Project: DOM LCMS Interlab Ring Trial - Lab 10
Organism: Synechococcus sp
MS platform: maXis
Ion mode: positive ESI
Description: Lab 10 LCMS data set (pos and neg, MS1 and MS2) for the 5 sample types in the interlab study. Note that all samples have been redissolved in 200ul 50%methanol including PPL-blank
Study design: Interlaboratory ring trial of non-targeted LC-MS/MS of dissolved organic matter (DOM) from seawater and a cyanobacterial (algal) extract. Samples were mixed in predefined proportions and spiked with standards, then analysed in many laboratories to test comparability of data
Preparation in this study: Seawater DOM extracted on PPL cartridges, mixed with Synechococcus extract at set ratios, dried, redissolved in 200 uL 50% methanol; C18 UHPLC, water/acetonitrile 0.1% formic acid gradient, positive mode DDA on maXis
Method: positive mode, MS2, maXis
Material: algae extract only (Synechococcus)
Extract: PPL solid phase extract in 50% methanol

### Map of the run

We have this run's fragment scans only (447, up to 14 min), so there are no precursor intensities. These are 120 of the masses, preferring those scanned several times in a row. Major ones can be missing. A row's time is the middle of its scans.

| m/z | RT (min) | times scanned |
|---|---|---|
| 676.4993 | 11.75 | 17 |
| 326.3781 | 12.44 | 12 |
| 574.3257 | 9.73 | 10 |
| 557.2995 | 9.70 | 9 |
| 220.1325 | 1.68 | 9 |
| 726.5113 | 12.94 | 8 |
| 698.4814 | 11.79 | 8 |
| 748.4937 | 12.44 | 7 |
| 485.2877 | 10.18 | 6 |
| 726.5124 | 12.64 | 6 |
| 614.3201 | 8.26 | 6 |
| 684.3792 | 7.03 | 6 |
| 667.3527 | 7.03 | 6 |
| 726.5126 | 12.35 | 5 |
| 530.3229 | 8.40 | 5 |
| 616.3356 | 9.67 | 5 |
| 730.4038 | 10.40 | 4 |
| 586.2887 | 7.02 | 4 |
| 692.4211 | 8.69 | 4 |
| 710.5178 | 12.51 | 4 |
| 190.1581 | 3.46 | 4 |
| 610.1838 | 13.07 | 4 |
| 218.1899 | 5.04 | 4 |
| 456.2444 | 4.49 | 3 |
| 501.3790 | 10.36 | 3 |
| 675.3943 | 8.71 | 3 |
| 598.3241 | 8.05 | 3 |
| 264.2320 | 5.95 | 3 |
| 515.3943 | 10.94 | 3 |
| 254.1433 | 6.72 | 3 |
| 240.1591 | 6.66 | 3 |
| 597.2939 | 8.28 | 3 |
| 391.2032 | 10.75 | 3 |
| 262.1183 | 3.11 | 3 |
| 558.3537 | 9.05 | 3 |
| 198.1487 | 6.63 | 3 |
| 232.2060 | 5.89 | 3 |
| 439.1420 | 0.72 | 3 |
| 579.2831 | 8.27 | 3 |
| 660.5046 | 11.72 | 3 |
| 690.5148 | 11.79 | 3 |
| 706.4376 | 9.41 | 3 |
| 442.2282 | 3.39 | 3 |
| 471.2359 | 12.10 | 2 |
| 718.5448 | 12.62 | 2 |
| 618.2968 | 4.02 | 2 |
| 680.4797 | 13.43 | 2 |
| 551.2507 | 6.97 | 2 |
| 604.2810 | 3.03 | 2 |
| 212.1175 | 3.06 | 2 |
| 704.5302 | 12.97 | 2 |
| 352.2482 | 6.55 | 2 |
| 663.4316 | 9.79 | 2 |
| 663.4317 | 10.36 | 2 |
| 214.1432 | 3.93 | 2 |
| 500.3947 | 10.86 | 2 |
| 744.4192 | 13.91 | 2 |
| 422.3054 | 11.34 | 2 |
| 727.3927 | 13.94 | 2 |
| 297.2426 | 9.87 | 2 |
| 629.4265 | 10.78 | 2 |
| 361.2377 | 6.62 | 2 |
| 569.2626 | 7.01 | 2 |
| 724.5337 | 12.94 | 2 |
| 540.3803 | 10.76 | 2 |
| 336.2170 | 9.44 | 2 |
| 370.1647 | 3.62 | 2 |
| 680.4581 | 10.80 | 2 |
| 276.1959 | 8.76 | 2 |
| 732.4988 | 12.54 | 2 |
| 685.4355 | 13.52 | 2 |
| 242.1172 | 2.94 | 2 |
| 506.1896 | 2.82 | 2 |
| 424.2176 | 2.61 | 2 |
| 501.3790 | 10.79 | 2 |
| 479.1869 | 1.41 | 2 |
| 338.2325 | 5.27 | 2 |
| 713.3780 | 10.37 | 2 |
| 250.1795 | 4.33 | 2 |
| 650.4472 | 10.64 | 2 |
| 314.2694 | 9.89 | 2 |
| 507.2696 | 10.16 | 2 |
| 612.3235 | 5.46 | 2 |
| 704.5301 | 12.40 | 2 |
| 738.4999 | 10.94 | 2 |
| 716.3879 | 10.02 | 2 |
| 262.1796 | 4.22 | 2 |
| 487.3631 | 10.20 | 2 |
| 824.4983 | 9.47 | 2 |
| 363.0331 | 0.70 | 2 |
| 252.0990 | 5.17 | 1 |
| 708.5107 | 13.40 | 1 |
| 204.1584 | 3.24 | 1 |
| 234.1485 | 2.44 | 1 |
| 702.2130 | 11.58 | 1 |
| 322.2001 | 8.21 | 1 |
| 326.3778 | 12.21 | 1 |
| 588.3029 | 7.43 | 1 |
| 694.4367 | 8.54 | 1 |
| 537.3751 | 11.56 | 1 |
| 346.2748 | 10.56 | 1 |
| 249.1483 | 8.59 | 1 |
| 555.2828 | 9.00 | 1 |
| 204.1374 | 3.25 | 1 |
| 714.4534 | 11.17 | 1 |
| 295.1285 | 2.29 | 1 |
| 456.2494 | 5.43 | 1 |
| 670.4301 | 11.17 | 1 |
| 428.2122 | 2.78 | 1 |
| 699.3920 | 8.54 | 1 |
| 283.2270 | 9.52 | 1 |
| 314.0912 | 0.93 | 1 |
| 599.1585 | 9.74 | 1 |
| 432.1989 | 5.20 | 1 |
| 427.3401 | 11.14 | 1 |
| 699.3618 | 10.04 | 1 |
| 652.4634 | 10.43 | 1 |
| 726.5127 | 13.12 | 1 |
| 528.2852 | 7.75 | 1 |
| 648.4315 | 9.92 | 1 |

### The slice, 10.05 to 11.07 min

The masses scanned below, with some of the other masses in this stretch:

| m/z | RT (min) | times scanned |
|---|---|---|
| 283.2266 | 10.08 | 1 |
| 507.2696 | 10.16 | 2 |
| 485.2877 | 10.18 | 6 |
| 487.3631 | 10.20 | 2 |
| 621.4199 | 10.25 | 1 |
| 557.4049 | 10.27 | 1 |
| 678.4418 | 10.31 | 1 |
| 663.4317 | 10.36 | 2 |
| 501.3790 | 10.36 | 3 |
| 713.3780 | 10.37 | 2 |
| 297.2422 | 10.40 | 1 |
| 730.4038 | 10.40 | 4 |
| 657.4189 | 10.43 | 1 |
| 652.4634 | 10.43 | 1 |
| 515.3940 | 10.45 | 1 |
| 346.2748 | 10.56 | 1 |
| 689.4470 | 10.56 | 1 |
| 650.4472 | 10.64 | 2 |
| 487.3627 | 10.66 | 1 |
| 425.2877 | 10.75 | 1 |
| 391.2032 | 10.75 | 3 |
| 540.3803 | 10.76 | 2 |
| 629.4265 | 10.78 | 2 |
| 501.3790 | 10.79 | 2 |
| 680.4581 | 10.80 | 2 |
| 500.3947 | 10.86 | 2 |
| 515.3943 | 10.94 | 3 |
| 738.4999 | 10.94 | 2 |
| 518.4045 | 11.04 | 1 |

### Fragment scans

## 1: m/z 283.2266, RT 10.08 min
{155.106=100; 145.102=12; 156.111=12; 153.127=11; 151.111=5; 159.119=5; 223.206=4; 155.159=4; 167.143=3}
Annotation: Ion formula C17H31O3+; adduct and structure open. Confidence 0.95.
Annotated peaks: 223.206 C15H27O+ (C2H4O2 lost) | 155.106 C9H15O2+ | 153.127 C10H17O+ | 151.111 C10H15O+

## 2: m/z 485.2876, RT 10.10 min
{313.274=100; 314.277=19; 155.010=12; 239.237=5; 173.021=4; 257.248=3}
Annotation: LPG 16:0, C22H45O9P, [M+H]+ (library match). Branching and the place of the chain on the backbone are not determined.
Annotated peaks: 313.274 C19H37O3+ | 257.248 C16H33O2+ | 239.237 C16H31O+ | 155.010 C3H8O5P+

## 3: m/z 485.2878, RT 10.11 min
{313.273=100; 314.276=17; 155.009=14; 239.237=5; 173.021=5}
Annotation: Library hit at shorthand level: LPG 16:0 | C22H45O9P | [M+H]+.
Annotated peaks: 313.273 C19H37O3+ | 239.237 C16H31O+ | 173.021 C3H10O6P+ | 155.009 C3H8O5P+

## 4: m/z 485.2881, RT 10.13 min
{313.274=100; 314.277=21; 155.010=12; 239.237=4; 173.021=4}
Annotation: C22H45O9P, seen as [M+H]+: LPG 16:0. Branching and the place of the chain on the backbone are not determined.
Annotated peaks: 313.274 C19H37O3+ | 239.237 C16H31O+ | 173.021 C3H10O6P+ | 155.010 C3H8O5P+

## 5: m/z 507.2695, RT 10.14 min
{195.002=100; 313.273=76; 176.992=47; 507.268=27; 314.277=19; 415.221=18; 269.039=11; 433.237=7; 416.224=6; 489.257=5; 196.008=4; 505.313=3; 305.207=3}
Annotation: Appears at about the same time as scan 2, and the two masses fit one molecule, C22H45O9P, as [M+H]+ there and [M+Na]+ here. Lipid LPG 16:0 (C22H45O9P, [M+Na]+); chains and positions are not fixed. Confidence 0.91.
Annotated peaks: 507.268 C22H45NaO9P+ (precursor) | 489.257 C22H43NaO8P+ (H2O lost) | 313.273 C19H37O3+ | 269.039 C6H15NaO8P+ | 195.002 C3H9NaO6P+ | 176.992 C3H7NaO5P+

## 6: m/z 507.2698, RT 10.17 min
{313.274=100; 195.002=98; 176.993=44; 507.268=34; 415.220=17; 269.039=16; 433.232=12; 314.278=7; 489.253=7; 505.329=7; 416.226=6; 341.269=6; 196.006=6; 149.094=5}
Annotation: Appears at about the same time as scan 2, and together they fit one molecule, C22H45O9P, as [M+H]+ there and [M+Na]+ here. Lipid LPG 16:0 (C22H45O9P, [M+Na]+); chains and positions are not fixed. Confidence 0.91.
Annotated peaks: 507.268 C22H45NaO9P+ (precursor) | 415.220 C19H37NaO6P+ (C3H8O3 lost) | 341.269 C20H37O4+ | 313.274 C19H37O3+ | 195.002 C3H9NaO6P+ | 149.094 C8H14NaO+

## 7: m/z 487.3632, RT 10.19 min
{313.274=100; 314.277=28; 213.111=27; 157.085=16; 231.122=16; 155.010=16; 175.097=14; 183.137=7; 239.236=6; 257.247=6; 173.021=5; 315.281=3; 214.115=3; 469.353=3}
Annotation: Ion formula probably C27H51O7+.
Annotated peaks: 313.274 C19H37O3+ | 257.247 C16H33O2+ | 239.236 C16H31O+ | 231.122 C11H19O5+ | 213.111 C11H17O4+ | 183.137 C11H19O2+ | 175.097 C8H15O4+ | 157.085 C8H13O3+

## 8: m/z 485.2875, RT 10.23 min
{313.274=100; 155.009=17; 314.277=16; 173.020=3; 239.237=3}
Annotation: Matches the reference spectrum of LPG 16:0: C22H45O9P, ion [M+H]+. Branching and the place of the chain on the backbone are not determined. (lysophosphatidylglycerol).
Annotated peaks: 313.274 C19H37O3+ | 239.237 C16H31O+ | 173.020 C3H10O6P+ | 155.009 C3H8O5P+

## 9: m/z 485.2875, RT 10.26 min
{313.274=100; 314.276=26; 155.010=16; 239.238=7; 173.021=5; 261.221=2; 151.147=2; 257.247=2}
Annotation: Lipid LPG 16:0 (C22H45O9P, [M+H]+), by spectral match.
Annotated peaks: 313.274 C19H37O3+ | 257.247 C16H33O2+ | 173.021 C3H10O6P+ | 155.010 C3H8O5P+

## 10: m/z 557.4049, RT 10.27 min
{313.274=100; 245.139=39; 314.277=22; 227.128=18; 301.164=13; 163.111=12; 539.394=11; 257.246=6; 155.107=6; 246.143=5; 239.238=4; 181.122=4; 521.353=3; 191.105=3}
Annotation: Likely formula C31H56O8 ([M+H]+, ion C31H57O8+). Confidence 0.96.
Annotated peaks: 539.394 C31H55O7+ (H2O lost) | 313.274 C19H37O3+ | 301.164 C15H25O6+ | 257.246 C16H33O2+ | 227.128 C12H19O4+ | 163.111 C11H15O+ | 155.107 C9H15O2+

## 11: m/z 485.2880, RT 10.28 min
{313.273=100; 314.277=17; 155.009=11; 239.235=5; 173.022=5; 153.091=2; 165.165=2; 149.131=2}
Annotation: C22H45O9P, seen as [M+H]+: LPG 16:0. Compound class: lysophosphatidylglycerol.
Annotated peaks: 313.273 C19H37O3+

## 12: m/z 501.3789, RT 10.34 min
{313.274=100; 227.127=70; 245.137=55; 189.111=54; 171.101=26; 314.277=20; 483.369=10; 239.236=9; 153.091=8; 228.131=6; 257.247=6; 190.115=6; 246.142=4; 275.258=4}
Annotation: Ion formula probably C28H53O7+.
Annotated peaks: 313.274 C19H37O3+ | 257.247 C16H33O2+ | 245.137 C12H21O5+ | 239.236 C16H31O+ | 227.127 C12H19O4+ | 189.111 C9H17O4+ | 171.101 C9H15O3+ | 153.091 C9H13O2+

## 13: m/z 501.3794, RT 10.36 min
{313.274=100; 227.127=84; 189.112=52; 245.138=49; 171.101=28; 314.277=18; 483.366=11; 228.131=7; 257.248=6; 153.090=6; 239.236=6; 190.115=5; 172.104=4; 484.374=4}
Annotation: Ion formula probably C28H53O7+.
Annotated peaks: 483.366 C28H51O6+ (H2O lost) | 313.274 C19H37O3+ | 257.248 C16H33O2+ | 245.138 C12H21O5+ | 239.236 C16H31O+ | 227.127 C12H19O4+ | 189.112 C9H17O4+ | 171.101 C9H15O3+ | 153.090 C9H13O2+

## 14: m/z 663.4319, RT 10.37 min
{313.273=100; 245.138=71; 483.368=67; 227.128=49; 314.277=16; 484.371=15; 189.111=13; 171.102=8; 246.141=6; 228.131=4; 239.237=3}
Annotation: Likely formula C34H62O12 ([M+H]+, ion C34H63O12+). Confidence 0.80.
Annotated peaks: 483.368 C28H51O6+ | 313.273 C19H37O3+ | 245.138 C12H21O5+ | 227.128 C12H19O4+ | 189.111 C9H17O4+ | 171.102 C9H15O3+

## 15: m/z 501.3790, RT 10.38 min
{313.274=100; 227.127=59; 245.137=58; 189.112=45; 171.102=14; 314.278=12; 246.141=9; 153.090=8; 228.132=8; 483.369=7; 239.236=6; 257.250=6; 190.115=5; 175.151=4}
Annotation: Ion formula probably C28H53O7+.
Annotated peaks: 483.369 C28H51O6+ (H2O lost) | 313.274 C19H37O3+ | 245.137 C12H21O5+ | 239.236 C16H31O+ | 227.127 C12H19O4+ | 189.112 C9H17O4+ | 171.102 C9H15O3+ | 153.090 C9H13O2+

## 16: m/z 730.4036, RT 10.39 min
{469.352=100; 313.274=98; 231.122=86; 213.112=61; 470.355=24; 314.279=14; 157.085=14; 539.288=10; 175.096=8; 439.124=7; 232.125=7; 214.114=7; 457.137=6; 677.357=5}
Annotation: Tentatively the lipid SQDG 24:1;O2 (C33H60O14S, [M+NH4]+). Confidence 0.66.
Annotated peaks: 677.357 C33H57O12S+ (2 H2O + NH3 lost) | 539.288 C25H47O10S+ | 469.352 C27H49O6+ | 457.137 C17H29O12S+ | 313.274 C19H37O3+ | 231.122 C11H19O5+ | 213.112 C11H17O4+ | 175.096 C8H15O4+ | 157.085 C8H13O3+

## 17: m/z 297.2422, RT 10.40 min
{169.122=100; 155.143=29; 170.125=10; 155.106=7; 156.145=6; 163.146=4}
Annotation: Ion formula probably C18H33O3+. Confidence 0.84.
Annotated peaks: 169.122 C10H17O2+ | 155.143 C10H19O+ | 155.106 C9H15O2+

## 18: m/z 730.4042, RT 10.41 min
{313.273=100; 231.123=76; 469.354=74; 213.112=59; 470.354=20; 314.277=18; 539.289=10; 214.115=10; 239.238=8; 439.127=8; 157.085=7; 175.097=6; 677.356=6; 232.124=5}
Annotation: Ion formula probably C33H64NO14S+. Confidence 0.90. Class: Glycerolipids.
Annotated peaks: 677.356 C33H57O12S+ (2 H2O + NH3 lost) | 539.289 C25H47O10S+ | 469.354 C30H47NO3+• | 313.273 C19H37O3+ | 231.123 C11H19O5+ | 213.112 C11H17O4+ | 175.097 C8H15O4+ | 157.085 C8H13O3+

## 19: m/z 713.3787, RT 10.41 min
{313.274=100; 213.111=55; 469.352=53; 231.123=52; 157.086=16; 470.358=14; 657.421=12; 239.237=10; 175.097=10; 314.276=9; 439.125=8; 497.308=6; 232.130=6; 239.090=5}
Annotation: Comes out with scan 16, and together they fit one molecule, C33H60O14S, as [M+NH4]+ there and [M+H]+ here. Tentatively the lipid SQDG 24:1;O2 (C33H60O14S, [M+H]+). This ion alone may not settle the call. Confidence 0.53.
Annotated peaks: 497.308 C27H45O8+ | 469.352 C27H49O6+ | 439.125 C17H27O11S+ | 313.274 C19H37O3+ | 239.237 C16H31O+ | 239.090 C12H15O5+ | 231.123 C11H19O5+ | 213.111 C11H17O4+ | 175.097 C8H15O4+ | 157.086 C8H13O3+

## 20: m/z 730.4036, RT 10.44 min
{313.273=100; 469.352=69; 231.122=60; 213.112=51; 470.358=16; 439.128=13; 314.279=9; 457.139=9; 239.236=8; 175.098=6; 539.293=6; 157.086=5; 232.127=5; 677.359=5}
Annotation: Tentatively the lipid SQDG 24:1;O2 (C33H60O14S, [M+NH4]+). Confidence 0.66.
Annotated peaks: 469.352 C27H49O6+ | 313.273 C19H37O3+ | 239.236 C16H31O+ | 231.122 C11H19O5+ | 213.112 C11H17O4+ | 157.086 C8H13O3+

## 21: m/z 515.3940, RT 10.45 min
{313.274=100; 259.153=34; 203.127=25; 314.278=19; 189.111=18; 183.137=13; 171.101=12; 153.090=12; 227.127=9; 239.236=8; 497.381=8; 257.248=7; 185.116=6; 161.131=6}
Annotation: Likely formula C29H54O7 ([M+H]+, ion C29H55O7+). Confidence 0.99. Class: Glycerolipids.
Candidates for C29H54O7 [M+H]+, with the chance of each: 9% CCCCCCCCCCCCCCCC(=O)OCC(CO)OC(=O)CCCCCCCC(=O)OC (in silico) | 7% CCCCCCCCCCCCCCCC(=O)OC(CO)COC(=O)CCCCCCCC(=O)OC (in silico) | 84% not listed
Annotated peaks: 497.381 C29H53O6+ (H2O lost) | 313.274 C19H37O3+ | 259.153 C13H23O5+ | 239.236 C16H31O+ | 227.127 C12H19O4+ | 203.127 C10H19O4+ | 189.111 C9H17O4+ | 185.116 C10H17O3+ | 183.137 C11H19O2+ | 171.101 C9H15O3+ | 153.090 C9H13O2+

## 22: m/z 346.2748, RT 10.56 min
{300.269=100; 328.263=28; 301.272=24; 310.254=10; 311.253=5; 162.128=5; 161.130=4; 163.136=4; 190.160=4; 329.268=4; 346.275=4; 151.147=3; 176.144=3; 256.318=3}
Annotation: Tentative formulas, best first: C22H36NO2+, score 0.93. Top candidate: [M+H]+ of C22H35NO2. Assuming C22H36NO2+: assigned ions: 328.263 C22H34NO+, 300.269 C21H34N+, 162.128 C11H16N+. Precursor loses H2O to 328.263, CH2O2 to 300.269.

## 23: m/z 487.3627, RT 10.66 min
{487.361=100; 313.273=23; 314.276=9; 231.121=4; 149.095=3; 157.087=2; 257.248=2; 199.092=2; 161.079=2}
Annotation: Ion formula probably C27H51O7+.
Annotated peaks: 487.361 C27H51O7+ (precursor) | 313.273 C19H37O3+ | 257.248 C16H33O2+ | 231.121 C11H19O5+ | 149.095 C10H13O+

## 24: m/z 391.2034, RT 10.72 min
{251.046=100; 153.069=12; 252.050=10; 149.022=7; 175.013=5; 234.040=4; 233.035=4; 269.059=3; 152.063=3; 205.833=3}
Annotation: Tentatively Isodecyl diphenyl phosphate, CC(C)CCCCCCCOP(=O)(Oc1ccccc1)Oc1ccccc1 (C22H31O4P, [M+H]+). Confidence 0.61. Class: Organic phosphoric acids and derivatives.
Candidates for C22H31O4P [M+H]+, with the chance of each: 61% Isodecyl diphenyl phosphate, CC(C)CCCCCCCOP(=O)(Oc1ccccc1)Oc1ccccc1 | 11% decyl diphenyl phosphate, CCCCCCCCCCOP(=O)(Oc1ccccc1)Oc1ccccc1 | 28% not listed
Annotated peaks: 251.046 C12H12O4P+ | 153.069 C12H9+

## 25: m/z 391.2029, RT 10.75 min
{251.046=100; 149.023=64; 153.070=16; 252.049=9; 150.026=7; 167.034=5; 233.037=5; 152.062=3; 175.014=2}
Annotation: [M+H]+ of C22H31O4P. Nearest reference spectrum Isodecyl diphenyl phosphate, C(CCCCC(C)C)CCOP(=O)(Oc1ccccc1)Oc1ccccc1; the fit is partial, so an isomer is as likely.
Annotated peaks: 251.046 C12H12O4P+ | 175.014 C6H8O4P+ | 153.070 C12H9+

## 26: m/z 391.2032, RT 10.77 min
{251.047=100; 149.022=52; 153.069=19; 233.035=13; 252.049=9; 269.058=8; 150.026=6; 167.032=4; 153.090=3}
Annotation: Likely Isodecyl diphenyl phosphate, CC(C)CCCCCCCOP(=O)(Oc1ccccc1)Oc1ccccc1 (C22H31O4P, [M+H]+). Confidence 0.77. Class: Organic phosphoric acids and derivatives.
Candidates for C22H31O4P [M+H]+, with the chance of each: 77% Isodecyl diphenyl phosphate, CC(C)CCCCCCCOP(=O)(Oc1ccccc1)Oc1ccccc1 | 5% 3,7-dimethyloctyl diphenyl phosphate, CC(C)CCCC(C)CCOP(=O)(Oc1ccccc1)Oc1ccccc1 | 3% decyl diphenyl phosphate, CCCCCCCCCCOP(=O)(Oc1ccccc1)Oc1ccccc1 | 15% not listed
Annotated peaks: 251.047 C12H12O4P+ | 233.035 C12H10O3P+ | 153.069 C12H9+

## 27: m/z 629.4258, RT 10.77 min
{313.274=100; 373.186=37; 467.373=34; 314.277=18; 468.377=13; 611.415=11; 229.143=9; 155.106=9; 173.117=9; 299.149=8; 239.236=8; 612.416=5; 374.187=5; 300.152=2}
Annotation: Ion formula probably C34H61O10+.
Annotated peaks: 611.415 C34H59O9+ (H2O lost) | 467.373 C28H51O5+ | 373.186 C18H29O8+ | 313.274 C19H37O3+ | 299.149 C15H23O6+ | 239.236 C16H31O+ | 229.143 C12H21O4+ | 173.117 C9H17O3+ | 155.106 C9H15O2+

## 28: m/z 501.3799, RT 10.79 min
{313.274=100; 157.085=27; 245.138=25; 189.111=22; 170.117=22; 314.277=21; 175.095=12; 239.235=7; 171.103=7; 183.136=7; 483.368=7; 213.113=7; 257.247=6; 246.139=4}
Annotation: Tentative formulas, best first: C29H49N4O3+, score 0.19. By mass alone: 170.117 C9H16NO2+.

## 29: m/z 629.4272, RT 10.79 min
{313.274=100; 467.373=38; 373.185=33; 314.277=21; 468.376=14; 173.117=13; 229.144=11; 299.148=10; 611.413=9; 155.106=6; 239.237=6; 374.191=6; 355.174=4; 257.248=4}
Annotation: Ion formula probably C34H61O10+.
Annotated peaks: 611.413 C34H59O9+ (H2O lost) | 467.373 C28H51O5+ | 373.185 C18H29O8+ | 355.174 C18H27O7+ | 313.274 C19H37O3+ | 299.148 C15H23O6+ | 257.248 C16H33O2+ | 239.237 C16H31O+ | 173.117 C9H17O3+ | 155.106 C9H15O2+

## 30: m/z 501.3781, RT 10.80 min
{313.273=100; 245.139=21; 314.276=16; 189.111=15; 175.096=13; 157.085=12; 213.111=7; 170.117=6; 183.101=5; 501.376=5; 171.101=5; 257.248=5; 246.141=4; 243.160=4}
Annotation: Formula C28H52O7 ([M+H]+), rings plus double bonds: 3. No structure assigned.
Annotated peaks: 501.376 C28H53O7+ (precursor) | 313.273 C19H37O3+ | 257.248 C16H33O2+ | 245.139 C12H21O5+ | 213.111 C11H17O4+ | 189.111 C9H17O4+ | 183.101 C10H15O3+ | 175.096 C8H15O4+ | 171.101 C9H15O3+ | 157.085 C8H13O3+

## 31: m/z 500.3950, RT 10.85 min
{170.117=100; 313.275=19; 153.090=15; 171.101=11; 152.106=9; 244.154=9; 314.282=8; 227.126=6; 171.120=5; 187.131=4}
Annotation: Likely formula C28H53NO6 ([M+H]+, ion C28H54NO6+). Confidence 0.99. Class: Glycerolipids.
Candidates for C28H53NO6 [M+H]+, with the chance of each: 4% CCCCCCCCCCCCCCCC(=O)OC(CO)COC(=O)CCCCCCCC(N)=O (in silico) | 4% CCCCCCCCCCCCCCCC(=O)OCC(O)COC(=O)CCCCCCCC(N)=O (in silico) | 3% CCCCCCCCCCCCCCCC(=O)OCC(CO)OC(=O)CCCCCCCC(N)=O (in silico) | 89% not listed
Annotated peaks: 244.154 C12H22NO4+ | 227.126 C12H19O4+ | 171.101 C9H15O3+ | 170.117 C9H16NO2+ | 153.090 C9H13O2+ | 152.106 C9H14NO+

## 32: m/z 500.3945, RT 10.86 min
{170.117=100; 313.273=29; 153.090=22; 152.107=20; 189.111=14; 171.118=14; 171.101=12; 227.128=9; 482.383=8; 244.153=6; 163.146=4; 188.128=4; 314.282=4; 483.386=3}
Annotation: Likely formula C28H53NO6 ([M+H]+, ion C28H54NO6+). Confidence 0.99.
Candidates for C28H53NO6 [M+H]+, with the chance of each: 4% CCCCCCCCCCCCCCCC(=O)OC(CO)COC(=O)CCCCCCCC(N)=O (in silico) | 4% CCCCCCCCCCCCCCCC(=O)OCC(O)COC(=O)CCCCCCCC(N)=O (in silico) | 3% CCCCCCCCCCCCCCCC(=O)OCC(CO)OC(=O)CCCCCCCC(N)=O (in silico) | 89% not listed
Annotated peaks: 482.383 C28H52NO5+ (H2O lost) | 313.273 C19H37O3+ | 244.153 C12H22NO4+ | 227.128 C12H19O4+ | 189.111 C9H17O4+ | 188.128 C9H18NO3+ | 171.101 C9H15O3+ | 170.117 C9H16NO2+ | 153.090 C9H13O2+ | 152.107 C9H14NO+

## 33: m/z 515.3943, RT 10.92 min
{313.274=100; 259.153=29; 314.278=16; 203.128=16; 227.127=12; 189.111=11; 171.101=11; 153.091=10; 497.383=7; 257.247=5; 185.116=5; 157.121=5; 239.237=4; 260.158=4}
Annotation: Likely formula C29H54O7 ([M+H]+, ion C29H55O7+). Confidence 1.00. Class: Glycerolipids.
Candidates for C29H54O7 [M+H]+, with the chance of each: 9% CCCCCCCCCCCCCCCC(=O)OCC(CO)OC(=O)CCCCCCCC(=O)OC (in silico) | 7% CCCCCCCCCCCCCCCC(=O)OC(CO)COC(=O)CCCCCCCC(=O)OC (in silico) | 84% not listed
Annotated peaks: 497.383 C29H53O6+ (H2O lost) | 313.274 C19H37O3+ | 259.153 C13H23O5+ | 257.247 C16H33O2+ | 239.237 C16H31O+ | 227.127 C12H19O4+ | 203.128 C10H19O4+ | 189.111 C9H17O4+ | 185.116 C10H17O3+ | 171.101 C9H15O3+ | 157.121 C9H17O2+ | 153.091 C9H13O2+

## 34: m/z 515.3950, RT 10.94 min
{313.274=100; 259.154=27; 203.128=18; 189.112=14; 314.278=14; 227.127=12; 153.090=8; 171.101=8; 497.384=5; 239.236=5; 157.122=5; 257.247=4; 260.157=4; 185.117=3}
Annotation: Likely formula C29H54O7 ([M+H]+, ion C29H55O7+). Confidence 1.00. Class: Glycerolipids.
Candidates for C29H54O7 [M+H]+, with the chance of each: 9% CCCCCCCCCCCCCCCC(=O)OCC(CO)OC(=O)CCCCCCCC(=O)OC (in silico) | 7% CCCCCCCCCCCCCCCC(=O)OC(CO)COC(=O)CCCCCCCC(=O)OC (in silico) | 84% not listed
Annotated peaks: 497.384 C29H53O6+ (H2O lost) | 313.274 C19H37O3+ | 259.154 C13H23O5+ | 239.236 C16H31O+ | 227.127 C12H19O4+ | 203.128 C10H19O4+ | 189.112 C9H17O4+ | 171.101 C9H15O3+ | 157.122 C9H17O2+ | 153.090 C9H13O2+

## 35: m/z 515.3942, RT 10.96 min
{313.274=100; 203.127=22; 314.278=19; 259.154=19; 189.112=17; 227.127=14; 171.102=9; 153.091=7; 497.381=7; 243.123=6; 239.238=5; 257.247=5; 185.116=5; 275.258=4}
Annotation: Likely formula C29H54O7 ([M+H]+, ion C29H55O7+). Confidence 1.00.
Candidates for C29H54O7 [M+H]+, with the chance of each: 9% CCCCCCCCCCCCCCCC(=O)OCC(CO)OC(=O)CCCCCCCC(=O)OC (in silico) | 7% CCCCCCCCCCCCCCCC(=O)OC(CO)COC(=O)CCCCCCCC(=O)OC (in silico) | 84% not listed
Annotated peaks: 497.381 C29H53O6+ (H2O lost) | 313.274 C19H37O3+ | 259.154 C13H23O5+ | 257.247 C16H33O2+ | 243.123 C12H19O5+ | 227.127 C12H19O4+ | 203.127 C10H19O4+ | 189.112 C9H17O4+ | 185.116 C10H17O3+ | 171.102 C9H15O3+ | 153.091 C9H13O2+

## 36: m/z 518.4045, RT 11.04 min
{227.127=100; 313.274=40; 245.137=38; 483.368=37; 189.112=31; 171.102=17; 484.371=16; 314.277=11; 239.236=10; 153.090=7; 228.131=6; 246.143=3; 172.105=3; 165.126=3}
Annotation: Ion formula probably C28H56NO7+.
Annotated peaks: 483.368 C28H51O6+ (H2O + NH3 lost) | 313.274 C19H37O3+ | 245.137 C12H21O5+ | 239.236 C16H31O+ | 227.127 C12H19O4+ | 189.112 C9H17O4+ | 171.102 C9H15O3+ | 153.090 C9H13O2+

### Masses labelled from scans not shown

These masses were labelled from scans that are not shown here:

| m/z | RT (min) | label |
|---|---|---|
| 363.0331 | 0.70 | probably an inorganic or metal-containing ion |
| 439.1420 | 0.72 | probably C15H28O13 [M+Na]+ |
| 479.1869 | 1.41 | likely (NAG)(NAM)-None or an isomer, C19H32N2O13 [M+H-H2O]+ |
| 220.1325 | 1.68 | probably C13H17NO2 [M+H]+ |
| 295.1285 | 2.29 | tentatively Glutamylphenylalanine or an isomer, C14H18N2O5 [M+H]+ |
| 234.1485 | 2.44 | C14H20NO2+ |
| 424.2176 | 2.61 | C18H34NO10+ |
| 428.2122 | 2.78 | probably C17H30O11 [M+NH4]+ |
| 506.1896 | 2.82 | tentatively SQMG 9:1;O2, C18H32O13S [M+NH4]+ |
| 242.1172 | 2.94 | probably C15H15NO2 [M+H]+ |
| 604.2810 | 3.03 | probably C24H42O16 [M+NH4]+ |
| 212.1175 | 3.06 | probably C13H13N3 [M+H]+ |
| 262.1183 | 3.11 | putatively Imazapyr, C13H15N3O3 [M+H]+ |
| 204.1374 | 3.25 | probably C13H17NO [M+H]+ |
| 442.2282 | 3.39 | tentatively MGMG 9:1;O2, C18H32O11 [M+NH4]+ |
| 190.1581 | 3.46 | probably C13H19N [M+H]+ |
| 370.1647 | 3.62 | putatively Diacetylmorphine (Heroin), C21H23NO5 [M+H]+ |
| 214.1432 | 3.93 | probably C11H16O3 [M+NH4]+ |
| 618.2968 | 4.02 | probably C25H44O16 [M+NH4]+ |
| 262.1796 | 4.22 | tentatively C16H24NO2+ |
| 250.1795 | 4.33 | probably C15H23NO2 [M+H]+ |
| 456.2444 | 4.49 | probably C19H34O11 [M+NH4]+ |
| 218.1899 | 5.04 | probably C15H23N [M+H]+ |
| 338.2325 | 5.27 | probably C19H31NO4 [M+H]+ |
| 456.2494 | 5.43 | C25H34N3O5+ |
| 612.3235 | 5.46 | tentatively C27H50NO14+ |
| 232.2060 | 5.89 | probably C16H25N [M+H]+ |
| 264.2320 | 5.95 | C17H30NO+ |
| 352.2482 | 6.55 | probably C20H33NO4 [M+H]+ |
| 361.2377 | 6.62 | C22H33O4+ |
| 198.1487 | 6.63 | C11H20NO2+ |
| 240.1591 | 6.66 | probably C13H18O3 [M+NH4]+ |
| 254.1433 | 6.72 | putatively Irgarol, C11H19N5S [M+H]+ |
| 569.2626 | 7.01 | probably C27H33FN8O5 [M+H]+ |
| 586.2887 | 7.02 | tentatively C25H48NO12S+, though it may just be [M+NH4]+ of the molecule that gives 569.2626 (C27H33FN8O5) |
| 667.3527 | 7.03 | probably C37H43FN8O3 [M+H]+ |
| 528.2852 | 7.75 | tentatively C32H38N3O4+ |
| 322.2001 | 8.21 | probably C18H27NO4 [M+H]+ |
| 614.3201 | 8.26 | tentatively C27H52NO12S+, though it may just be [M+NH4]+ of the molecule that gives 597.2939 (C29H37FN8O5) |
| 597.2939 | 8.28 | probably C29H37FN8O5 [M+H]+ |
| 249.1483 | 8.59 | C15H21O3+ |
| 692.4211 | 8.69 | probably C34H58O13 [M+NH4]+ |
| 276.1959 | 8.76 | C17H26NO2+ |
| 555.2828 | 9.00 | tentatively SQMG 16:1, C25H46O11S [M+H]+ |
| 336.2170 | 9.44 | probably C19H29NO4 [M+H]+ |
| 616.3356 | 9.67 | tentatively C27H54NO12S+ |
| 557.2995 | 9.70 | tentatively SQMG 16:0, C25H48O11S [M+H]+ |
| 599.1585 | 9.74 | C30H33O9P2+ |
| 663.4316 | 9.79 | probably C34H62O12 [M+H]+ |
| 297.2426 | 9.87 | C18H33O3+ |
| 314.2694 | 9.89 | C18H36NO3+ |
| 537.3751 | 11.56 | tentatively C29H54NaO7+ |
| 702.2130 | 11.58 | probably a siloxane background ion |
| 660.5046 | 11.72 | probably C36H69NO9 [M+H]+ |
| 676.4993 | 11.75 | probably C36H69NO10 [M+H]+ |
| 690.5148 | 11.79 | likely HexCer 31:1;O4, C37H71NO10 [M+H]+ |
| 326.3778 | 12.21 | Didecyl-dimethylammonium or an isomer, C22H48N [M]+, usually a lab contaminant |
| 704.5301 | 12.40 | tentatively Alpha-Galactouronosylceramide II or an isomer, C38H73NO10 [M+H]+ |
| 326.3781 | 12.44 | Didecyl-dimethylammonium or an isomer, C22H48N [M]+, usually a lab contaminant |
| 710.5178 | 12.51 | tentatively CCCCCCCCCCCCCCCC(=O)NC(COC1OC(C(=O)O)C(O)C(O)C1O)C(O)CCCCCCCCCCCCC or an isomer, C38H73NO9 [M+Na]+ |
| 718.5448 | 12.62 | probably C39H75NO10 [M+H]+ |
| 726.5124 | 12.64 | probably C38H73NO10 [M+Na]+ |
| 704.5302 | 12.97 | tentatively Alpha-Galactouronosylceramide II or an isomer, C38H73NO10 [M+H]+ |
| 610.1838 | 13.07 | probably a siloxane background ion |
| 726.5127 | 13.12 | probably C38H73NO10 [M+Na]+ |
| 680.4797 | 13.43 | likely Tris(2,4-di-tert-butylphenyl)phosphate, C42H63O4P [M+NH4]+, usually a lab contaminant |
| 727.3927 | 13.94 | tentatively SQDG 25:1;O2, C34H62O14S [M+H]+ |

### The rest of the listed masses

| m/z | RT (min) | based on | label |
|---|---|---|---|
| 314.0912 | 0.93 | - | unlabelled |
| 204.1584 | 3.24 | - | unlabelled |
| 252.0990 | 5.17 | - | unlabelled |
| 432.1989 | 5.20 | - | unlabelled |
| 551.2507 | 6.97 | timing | probably [M+H-H2O]+ of the molecule that gives 569.2626 (C27H33FN8O5) |
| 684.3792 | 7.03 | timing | probably [M+NH4]+ of the molecule that gives 667.3527 (C37H43FN8O3) |
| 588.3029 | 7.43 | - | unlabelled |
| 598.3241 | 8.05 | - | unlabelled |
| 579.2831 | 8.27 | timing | probably [M+H-H2O]+ of the molecule that gives 597.2939 (C29H37FN8O5) |
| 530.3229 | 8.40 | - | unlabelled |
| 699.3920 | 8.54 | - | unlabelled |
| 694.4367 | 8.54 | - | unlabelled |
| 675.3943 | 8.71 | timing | probably [M+H]+ of the molecule that gives 692.4211 (C34H58O13) |
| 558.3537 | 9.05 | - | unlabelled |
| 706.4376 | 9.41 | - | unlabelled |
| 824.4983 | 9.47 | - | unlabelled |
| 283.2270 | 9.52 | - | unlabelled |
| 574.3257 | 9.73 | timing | probably [M+NH4]+ of the molecule that gives 557.2995 (tentatively SQMG 16:0) |
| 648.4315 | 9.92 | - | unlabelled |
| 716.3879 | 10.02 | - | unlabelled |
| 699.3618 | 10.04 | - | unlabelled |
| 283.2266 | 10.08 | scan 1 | C17H31O3+ |
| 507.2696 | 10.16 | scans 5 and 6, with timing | probably [M+Na]+ of the molecule that gives 485.2877 (putatively LPG 16:0) |
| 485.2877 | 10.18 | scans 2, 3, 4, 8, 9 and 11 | putatively LPG 16:0, C22H45O9P [M+H]+ |
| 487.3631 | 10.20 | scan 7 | tentatively C27H51O7+ |
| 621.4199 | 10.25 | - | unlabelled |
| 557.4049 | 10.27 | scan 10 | probably C31H56O8 [M+H]+ |
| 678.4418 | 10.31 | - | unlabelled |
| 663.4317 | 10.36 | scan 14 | probably C34H62O12 [M+H]+ |
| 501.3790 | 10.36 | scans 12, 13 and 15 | tentatively C28H53O7+ |
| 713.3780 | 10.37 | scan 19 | tentatively SQDG 24:1;O2, C33H60O14S [M+H]+ |
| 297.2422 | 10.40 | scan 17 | tentatively C18H33O3+ |
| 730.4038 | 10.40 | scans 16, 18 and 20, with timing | probably [M+NH4]+ of the molecule that gives 713.3780 (tentatively SQDG 24:1;O2) |
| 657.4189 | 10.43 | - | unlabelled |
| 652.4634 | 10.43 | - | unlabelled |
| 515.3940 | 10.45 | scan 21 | probably C29H54O7 [M+H]+ |
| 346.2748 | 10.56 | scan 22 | unlabelled |
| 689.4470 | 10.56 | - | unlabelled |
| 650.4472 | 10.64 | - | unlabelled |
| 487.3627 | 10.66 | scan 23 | tentatively C27H51O7+ |
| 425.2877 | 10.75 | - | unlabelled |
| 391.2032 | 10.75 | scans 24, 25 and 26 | likely Isodecyl diphenyl phosphate, C22H31O4P [M+H]+, usually a lab contaminant |
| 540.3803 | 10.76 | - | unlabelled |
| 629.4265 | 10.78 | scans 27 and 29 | tentatively C34H61O10+ |
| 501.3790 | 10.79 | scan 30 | probably C28H52O7 [M+H]+ |
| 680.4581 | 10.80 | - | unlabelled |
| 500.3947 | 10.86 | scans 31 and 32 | probably C28H53NO6 [M+H]+ |
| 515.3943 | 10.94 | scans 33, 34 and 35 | probably C29H54O7 [M+H]+ |
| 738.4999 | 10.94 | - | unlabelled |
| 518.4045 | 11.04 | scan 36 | tentatively C28H56NO7+ |
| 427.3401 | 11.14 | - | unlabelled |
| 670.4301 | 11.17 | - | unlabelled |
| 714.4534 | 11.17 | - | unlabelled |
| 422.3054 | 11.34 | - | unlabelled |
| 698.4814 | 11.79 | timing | probably [M+Na]+ of the molecule that gives 676.4993 (C36H69NO10) |
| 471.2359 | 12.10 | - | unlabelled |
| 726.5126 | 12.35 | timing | probably [M+Na]+ of the molecule that gives 704.5301 (tentatively Alpha-Galactouronosylceramide II or an isomer) |
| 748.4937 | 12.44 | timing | probably [M+2Na-H]+ of the molecule that gives 704.5301 (tentatively Alpha-Galactouronosylceramide II or an isomer) |
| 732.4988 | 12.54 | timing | probably [M+2Na-H]+ of the molecule that gives 710.5178 (C38H73NO9) |
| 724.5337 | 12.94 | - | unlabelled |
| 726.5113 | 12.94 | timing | probably [M+Na]+ of the molecule that gives 704.5302 (tentatively Alpha-Galactouronosylceramide II or an isomer) |
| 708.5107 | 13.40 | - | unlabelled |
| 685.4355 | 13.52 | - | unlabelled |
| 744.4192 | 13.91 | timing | probably [M+NH4]+ of the molecule that gives 727.3927 (tentatively SQDG 25:1;O2) |

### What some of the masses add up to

- At 7.01 min, 2 masses probably come from one molecule, C27H33FN8O5: 569.2626 [M+H]+ and 551.2507 [M+H-H2O]+.
- At 7.03 min, 2 masses probably come from one molecule, C37H43FN8O3: 667.3527 [M+H]+ and 684.3792 [M+NH4]+.
- At 8.28 min, 2 masses probably come from one molecule, C29H37FN8O5: 597.2939 [M+H]+ and 579.2831 [M+H-H2O]+.
- At 8.69 min, 2 masses probably come from one molecule, C34H58O13: 692.4211 [M+NH4]+ and 675.3943 [M+H]+.
- At 9.70 min, 2 masses probably come from one molecule, tentatively SQMG 16:0 (C25H48O11S): 557.2995 [M+H]+ and 574.3257 [M+NH4]+.
- At 10.18 min, 2 masses probably come from one molecule, putatively LPG 16:0 (C22H45O9P): 485.2877 [M+H]+ and 507.2696 [M+Na]+.
- At 10.37 min, 2 masses probably come from one molecule, tentatively SQDG 24:1;O2 (C33H60O14S): 713.3780 [M+H]+ and 730.4038 [M+NH4]+.
- At 11.75 min, 2 masses probably come from one molecule, C36H69NO10: 676.4993 [M+H]+ and 698.4814 [M+Na]+.
- At 12.40 min, 3 masses probably come from one molecule, tentatively Alpha-Galactouronosylceramide II or an isomer (C38H73NO10): 704.5301 [M+H]+, 726.5126 [M+Na]+ and 748.4937 [M+2Na-H]+.
- At 12.51 min, 2 masses probably come from one molecule, tentatively CCCCCCCCCCCCCCCC(=O)NC(COC1OC(C(=O)O)C(O)C(O)C1O)C(O)CCCCCCCCCCCCC or an isomer (C38H73NO9): 710.5178 [M+Na]+ and 732.4988 [M+2Na-H]+.
- At 12.97 min, 2 masses probably come from one molecule, tentatively Alpha-Galactouronosylceramide II or an isomer (C38H73NO10): 704.5302 [M+H]+ and 726.5113 [M+Na]+.
- At 13.94 min, 2 masses probably come from one molecule, tentatively SQDG 25:1;O2 (C34H62O14S): 727.3927 [M+H]+ and 744.4192 [M+NH4]+.